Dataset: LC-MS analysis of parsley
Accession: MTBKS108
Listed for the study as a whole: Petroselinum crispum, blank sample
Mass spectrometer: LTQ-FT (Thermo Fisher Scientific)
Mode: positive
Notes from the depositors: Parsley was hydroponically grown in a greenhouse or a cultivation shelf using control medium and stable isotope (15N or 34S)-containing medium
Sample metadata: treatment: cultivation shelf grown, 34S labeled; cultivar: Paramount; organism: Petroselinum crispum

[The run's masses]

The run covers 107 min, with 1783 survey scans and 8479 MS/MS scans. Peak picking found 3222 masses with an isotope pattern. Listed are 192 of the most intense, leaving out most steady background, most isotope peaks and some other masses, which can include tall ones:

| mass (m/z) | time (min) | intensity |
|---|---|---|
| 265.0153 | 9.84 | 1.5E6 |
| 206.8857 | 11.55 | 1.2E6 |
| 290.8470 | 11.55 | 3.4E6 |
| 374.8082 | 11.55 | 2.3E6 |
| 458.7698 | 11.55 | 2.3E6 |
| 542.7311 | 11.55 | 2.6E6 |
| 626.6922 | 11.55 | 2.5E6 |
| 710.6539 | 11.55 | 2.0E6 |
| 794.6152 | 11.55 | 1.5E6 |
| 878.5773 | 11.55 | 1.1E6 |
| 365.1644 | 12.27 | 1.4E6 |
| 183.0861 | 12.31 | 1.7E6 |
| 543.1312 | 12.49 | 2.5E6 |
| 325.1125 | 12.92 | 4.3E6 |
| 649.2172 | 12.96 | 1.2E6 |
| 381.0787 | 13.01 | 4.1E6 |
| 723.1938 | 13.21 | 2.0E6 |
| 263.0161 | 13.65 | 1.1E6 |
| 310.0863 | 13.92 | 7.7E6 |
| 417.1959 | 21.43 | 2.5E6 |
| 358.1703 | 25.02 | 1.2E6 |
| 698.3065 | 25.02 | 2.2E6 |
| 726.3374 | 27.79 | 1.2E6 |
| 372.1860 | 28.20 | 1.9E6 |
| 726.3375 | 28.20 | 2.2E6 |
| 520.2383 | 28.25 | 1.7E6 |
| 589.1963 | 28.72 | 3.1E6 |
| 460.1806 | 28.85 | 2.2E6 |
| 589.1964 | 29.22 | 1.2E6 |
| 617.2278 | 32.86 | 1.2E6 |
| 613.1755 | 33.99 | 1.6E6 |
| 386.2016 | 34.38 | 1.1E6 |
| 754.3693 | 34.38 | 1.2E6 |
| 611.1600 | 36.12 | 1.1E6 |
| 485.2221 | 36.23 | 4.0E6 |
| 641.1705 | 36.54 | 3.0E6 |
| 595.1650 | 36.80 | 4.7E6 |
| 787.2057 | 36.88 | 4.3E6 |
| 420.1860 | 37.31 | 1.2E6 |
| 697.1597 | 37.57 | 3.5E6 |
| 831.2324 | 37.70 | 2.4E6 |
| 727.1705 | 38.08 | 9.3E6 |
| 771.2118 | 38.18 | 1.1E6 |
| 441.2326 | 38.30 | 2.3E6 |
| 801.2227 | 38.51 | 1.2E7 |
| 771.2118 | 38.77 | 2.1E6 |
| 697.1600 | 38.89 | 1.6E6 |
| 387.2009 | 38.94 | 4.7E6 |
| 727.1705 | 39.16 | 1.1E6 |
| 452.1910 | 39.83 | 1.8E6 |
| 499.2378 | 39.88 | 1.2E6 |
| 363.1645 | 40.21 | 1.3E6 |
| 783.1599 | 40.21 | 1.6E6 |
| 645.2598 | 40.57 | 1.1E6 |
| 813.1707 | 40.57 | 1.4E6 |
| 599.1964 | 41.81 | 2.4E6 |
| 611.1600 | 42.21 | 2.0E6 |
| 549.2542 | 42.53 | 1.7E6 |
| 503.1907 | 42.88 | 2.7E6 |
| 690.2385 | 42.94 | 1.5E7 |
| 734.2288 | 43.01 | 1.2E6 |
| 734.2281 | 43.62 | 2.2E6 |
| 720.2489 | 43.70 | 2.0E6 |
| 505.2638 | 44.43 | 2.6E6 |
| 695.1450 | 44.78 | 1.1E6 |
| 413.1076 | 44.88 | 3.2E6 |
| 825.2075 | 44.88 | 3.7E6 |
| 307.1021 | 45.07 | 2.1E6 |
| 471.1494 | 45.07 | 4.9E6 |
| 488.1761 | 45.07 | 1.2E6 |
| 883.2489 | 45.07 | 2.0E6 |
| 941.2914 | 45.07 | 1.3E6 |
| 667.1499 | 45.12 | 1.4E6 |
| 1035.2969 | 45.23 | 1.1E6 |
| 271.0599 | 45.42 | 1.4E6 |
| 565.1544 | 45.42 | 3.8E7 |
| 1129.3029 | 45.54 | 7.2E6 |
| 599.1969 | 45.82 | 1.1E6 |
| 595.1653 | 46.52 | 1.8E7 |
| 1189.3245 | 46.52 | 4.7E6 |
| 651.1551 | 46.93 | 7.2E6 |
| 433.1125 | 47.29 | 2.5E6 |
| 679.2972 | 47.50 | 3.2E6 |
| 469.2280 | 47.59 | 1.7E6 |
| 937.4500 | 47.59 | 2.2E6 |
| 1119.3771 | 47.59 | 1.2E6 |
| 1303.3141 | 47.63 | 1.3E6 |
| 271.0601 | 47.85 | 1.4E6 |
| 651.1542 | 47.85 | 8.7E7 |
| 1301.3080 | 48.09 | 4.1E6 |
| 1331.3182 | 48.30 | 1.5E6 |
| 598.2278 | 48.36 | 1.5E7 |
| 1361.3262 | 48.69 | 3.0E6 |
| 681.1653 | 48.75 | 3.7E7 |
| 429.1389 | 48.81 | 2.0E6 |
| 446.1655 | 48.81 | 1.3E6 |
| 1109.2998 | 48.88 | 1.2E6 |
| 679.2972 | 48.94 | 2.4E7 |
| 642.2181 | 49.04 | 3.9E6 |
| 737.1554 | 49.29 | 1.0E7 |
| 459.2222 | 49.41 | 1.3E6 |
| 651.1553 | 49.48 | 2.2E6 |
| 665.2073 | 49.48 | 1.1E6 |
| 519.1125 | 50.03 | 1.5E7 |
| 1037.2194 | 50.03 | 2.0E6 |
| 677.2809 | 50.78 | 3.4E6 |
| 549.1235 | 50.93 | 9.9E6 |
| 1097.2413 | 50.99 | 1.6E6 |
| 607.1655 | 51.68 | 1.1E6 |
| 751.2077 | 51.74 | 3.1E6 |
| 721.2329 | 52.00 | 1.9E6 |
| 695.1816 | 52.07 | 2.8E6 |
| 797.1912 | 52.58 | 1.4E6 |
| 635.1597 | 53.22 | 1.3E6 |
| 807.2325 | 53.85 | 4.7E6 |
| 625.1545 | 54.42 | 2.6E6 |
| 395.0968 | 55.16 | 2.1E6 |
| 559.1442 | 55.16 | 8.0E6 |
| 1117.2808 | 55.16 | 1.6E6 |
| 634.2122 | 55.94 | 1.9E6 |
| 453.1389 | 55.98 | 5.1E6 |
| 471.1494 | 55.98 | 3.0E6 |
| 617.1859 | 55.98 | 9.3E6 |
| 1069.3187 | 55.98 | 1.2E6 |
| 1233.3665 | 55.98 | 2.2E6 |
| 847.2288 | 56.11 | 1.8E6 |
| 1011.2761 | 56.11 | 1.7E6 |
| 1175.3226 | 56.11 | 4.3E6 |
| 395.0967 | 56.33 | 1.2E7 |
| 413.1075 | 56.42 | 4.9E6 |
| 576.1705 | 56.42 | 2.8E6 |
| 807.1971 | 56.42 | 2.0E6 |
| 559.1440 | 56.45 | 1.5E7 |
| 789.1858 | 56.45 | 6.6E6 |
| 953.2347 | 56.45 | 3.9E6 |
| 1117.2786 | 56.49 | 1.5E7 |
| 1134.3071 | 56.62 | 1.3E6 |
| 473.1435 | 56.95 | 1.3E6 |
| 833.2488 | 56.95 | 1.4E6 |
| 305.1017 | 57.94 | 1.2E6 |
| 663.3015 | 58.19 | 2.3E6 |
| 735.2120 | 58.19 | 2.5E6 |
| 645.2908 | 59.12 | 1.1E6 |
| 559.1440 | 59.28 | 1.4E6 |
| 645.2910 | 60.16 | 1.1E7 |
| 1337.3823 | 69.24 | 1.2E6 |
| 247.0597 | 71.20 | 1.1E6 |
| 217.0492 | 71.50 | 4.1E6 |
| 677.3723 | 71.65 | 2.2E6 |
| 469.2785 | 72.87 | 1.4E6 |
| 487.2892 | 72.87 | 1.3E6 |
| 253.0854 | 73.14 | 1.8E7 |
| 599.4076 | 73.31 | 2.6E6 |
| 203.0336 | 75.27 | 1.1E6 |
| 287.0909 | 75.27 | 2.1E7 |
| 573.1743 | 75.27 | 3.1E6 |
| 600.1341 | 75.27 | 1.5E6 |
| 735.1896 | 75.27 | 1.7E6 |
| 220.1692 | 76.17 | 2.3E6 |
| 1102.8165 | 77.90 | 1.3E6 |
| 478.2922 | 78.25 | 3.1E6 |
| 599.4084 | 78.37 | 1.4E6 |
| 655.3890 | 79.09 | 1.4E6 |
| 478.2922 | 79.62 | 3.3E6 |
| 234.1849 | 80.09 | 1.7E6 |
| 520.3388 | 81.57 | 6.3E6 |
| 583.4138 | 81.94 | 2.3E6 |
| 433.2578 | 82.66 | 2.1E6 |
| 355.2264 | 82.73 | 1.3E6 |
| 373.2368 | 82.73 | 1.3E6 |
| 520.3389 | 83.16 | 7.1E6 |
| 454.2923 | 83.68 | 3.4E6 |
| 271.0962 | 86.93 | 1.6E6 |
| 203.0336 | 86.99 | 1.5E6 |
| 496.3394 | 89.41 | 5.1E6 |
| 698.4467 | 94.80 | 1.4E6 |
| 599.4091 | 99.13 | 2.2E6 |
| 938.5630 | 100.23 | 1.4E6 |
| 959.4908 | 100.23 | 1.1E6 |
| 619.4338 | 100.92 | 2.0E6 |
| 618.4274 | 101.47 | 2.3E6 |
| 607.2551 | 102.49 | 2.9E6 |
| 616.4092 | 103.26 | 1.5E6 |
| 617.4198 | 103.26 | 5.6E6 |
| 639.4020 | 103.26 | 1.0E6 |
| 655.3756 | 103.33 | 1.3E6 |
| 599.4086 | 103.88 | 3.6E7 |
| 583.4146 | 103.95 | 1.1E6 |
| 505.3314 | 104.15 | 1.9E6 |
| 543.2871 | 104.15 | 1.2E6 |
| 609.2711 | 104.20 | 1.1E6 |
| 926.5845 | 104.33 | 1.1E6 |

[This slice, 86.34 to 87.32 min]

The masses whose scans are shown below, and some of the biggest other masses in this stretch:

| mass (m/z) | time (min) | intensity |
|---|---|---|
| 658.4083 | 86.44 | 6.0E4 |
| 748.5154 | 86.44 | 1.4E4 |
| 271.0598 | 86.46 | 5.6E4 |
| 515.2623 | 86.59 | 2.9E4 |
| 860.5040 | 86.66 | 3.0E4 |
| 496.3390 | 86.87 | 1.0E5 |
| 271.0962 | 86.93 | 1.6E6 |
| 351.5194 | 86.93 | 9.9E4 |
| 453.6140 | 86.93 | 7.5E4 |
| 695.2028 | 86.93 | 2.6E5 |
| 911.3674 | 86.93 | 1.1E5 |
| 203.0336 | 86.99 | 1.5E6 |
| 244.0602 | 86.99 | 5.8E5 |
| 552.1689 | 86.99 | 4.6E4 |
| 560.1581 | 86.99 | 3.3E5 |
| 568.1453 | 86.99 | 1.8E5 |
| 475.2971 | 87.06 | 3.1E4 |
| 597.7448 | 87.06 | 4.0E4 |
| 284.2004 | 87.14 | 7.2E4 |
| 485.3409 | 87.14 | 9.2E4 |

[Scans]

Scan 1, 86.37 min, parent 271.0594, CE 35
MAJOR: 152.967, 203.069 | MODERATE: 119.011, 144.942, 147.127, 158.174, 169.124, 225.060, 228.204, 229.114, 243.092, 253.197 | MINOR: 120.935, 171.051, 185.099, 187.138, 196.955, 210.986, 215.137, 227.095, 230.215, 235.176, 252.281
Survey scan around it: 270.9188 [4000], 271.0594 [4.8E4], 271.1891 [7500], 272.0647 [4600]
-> Tentative composition C15H11O5+. This scan alone may not settle the call. Some main peaks are unassigned, so the spectrum may be mixed.

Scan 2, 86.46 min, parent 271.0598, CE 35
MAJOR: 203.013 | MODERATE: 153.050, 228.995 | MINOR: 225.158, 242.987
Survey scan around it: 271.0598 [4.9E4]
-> Tentative composition C15H11O5+. Estimated probability 0.71.

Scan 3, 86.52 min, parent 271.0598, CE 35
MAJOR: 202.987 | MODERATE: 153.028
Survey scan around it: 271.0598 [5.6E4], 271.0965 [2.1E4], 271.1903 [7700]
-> Tentative composition C15H11O5+. This scan alone may not settle the call. Some main peaks are unassigned, so the spectrum may be mixed.

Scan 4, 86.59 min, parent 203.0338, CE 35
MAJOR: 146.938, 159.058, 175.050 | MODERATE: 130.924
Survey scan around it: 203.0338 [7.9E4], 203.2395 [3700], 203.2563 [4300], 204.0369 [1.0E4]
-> Tentative composition C11H7O4+. This scan alone may not settle the call. Some main peaks are unassigned, so the spectrum may be mixed.

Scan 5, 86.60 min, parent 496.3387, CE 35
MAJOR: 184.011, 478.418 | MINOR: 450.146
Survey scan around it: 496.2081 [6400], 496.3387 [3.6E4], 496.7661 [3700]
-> Tentative composition C24H51NO7P+. This scan alone may not settle the call. Some main peaks are unassigned, so the spectrum may be mixed.

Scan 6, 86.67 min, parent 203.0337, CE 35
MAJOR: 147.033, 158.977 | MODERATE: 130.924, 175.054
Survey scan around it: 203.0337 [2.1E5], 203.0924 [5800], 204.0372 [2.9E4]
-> Likely inorganic or metal-containing ion. This scan alone may not settle the call. Estimated probability 0.78.

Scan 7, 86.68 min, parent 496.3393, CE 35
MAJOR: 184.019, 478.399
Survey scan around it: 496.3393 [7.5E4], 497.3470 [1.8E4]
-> Tentative composition C24H51NO7P+. This scan alone may not settle the call. Some main peaks are unassigned, so the spectrum may be mixed.

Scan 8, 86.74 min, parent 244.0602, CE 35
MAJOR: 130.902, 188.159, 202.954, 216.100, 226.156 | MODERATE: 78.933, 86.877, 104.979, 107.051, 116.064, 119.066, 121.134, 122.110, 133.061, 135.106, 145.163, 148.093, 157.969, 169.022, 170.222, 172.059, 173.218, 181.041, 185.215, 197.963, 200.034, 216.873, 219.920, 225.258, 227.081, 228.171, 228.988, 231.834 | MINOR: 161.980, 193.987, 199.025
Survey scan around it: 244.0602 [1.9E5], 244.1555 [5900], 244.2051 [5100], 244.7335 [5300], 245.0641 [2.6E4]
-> Tentative composition C13H10NO4+. Another ion of the same compound would help confirm this. Some main peaks are unassigned, so the spectrum may be mixed.

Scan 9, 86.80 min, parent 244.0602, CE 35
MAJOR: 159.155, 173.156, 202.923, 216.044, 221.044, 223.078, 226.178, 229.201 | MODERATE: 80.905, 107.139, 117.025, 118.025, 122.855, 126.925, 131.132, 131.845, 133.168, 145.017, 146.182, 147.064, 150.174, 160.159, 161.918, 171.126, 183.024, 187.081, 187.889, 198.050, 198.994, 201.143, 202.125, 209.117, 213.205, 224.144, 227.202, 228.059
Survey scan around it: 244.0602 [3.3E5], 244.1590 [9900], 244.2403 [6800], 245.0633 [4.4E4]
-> Ion formula C13H10NO4+; adduct and structure open. Another ion of the same compound would help confirm this. Some main peaks are unassigned, so the spectrum may be mixed.

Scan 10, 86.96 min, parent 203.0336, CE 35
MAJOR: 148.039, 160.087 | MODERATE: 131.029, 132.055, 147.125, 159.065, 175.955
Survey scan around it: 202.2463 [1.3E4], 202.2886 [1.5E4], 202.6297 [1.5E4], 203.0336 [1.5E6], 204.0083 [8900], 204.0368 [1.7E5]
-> Ion formula C11H7O4+; adduct and structure open. This scan alone may not settle the call. Some main peaks are unassigned, so the spectrum may be mixed.

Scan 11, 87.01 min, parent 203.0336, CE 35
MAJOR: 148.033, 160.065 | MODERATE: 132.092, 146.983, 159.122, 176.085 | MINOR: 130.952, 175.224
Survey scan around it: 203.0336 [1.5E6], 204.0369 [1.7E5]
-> Tentative composition C11H7O4+. This scan alone may not settle the call. Some main peaks are unassigned, so the spectrum may be mixed.

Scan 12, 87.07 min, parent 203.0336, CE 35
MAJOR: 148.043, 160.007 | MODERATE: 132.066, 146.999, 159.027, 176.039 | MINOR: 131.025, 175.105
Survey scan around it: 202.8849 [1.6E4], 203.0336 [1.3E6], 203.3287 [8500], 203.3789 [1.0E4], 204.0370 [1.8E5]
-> Tentative composition C11H7O4+. This scan alone may not settle the call. Some main peaks are unassigned, so the spectrum may be mixed.

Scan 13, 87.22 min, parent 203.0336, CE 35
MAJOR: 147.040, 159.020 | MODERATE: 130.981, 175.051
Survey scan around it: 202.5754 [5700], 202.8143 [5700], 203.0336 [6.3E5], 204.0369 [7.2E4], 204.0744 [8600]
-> Tentative composition C11H7O4+. This scan alone may not settle the call. Some main peaks are unassigned, so the spectrum may be mixed.

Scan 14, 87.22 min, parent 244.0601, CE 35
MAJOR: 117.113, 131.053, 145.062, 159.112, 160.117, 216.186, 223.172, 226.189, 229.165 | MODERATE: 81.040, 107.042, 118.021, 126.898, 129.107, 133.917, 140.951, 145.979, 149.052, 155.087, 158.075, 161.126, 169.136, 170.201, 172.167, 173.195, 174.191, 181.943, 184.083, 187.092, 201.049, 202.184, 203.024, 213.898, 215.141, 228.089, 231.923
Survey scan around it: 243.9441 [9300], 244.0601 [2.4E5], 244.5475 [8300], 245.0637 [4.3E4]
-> Tentative composition C13H10NO4+. Another ion of the same compound would help confirm this. Some main peaks are unassigned, so the spectrum may be mixed.

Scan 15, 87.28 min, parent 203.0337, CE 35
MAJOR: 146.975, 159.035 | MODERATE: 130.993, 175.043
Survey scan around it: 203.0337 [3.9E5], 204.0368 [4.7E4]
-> Tentative composition C11H7O4+. This scan alone may not settle the call. Some main peaks are unassigned, so the spectrum may be mixed.

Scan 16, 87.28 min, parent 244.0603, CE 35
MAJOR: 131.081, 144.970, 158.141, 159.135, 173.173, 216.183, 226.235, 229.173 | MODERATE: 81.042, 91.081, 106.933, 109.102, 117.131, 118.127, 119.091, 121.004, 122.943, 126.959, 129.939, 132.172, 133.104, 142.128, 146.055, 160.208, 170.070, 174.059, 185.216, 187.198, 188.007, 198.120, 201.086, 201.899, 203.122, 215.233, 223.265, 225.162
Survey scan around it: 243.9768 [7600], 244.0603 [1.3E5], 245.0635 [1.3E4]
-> Tentative composition C13H10NO4+. Another ion of the same compound would help confirm this. Some main peaks are unassigned, so the spectrum may be mixed.

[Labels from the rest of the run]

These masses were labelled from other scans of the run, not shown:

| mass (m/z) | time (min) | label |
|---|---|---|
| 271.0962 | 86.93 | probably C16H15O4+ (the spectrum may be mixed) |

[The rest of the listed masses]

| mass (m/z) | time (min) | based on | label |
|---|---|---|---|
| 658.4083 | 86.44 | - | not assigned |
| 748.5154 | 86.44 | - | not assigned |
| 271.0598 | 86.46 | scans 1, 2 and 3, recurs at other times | tentatively C15H11O5+ (the spectrum may be mixed) (perhaps background, or a peak's tail) |
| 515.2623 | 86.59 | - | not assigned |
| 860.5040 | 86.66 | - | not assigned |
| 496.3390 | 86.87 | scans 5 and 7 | tentatively C24H51NO7P+ (the spectrum may be mixed) |
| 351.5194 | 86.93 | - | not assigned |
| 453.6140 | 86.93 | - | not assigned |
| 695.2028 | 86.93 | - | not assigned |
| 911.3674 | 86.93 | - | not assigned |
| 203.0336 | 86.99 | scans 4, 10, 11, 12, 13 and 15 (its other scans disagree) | tentatively C11H7O4+ (the spectrum may be mixed) |
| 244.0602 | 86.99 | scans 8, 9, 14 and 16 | tentatively C13H10NO4+ (the spectrum may be mixed) |
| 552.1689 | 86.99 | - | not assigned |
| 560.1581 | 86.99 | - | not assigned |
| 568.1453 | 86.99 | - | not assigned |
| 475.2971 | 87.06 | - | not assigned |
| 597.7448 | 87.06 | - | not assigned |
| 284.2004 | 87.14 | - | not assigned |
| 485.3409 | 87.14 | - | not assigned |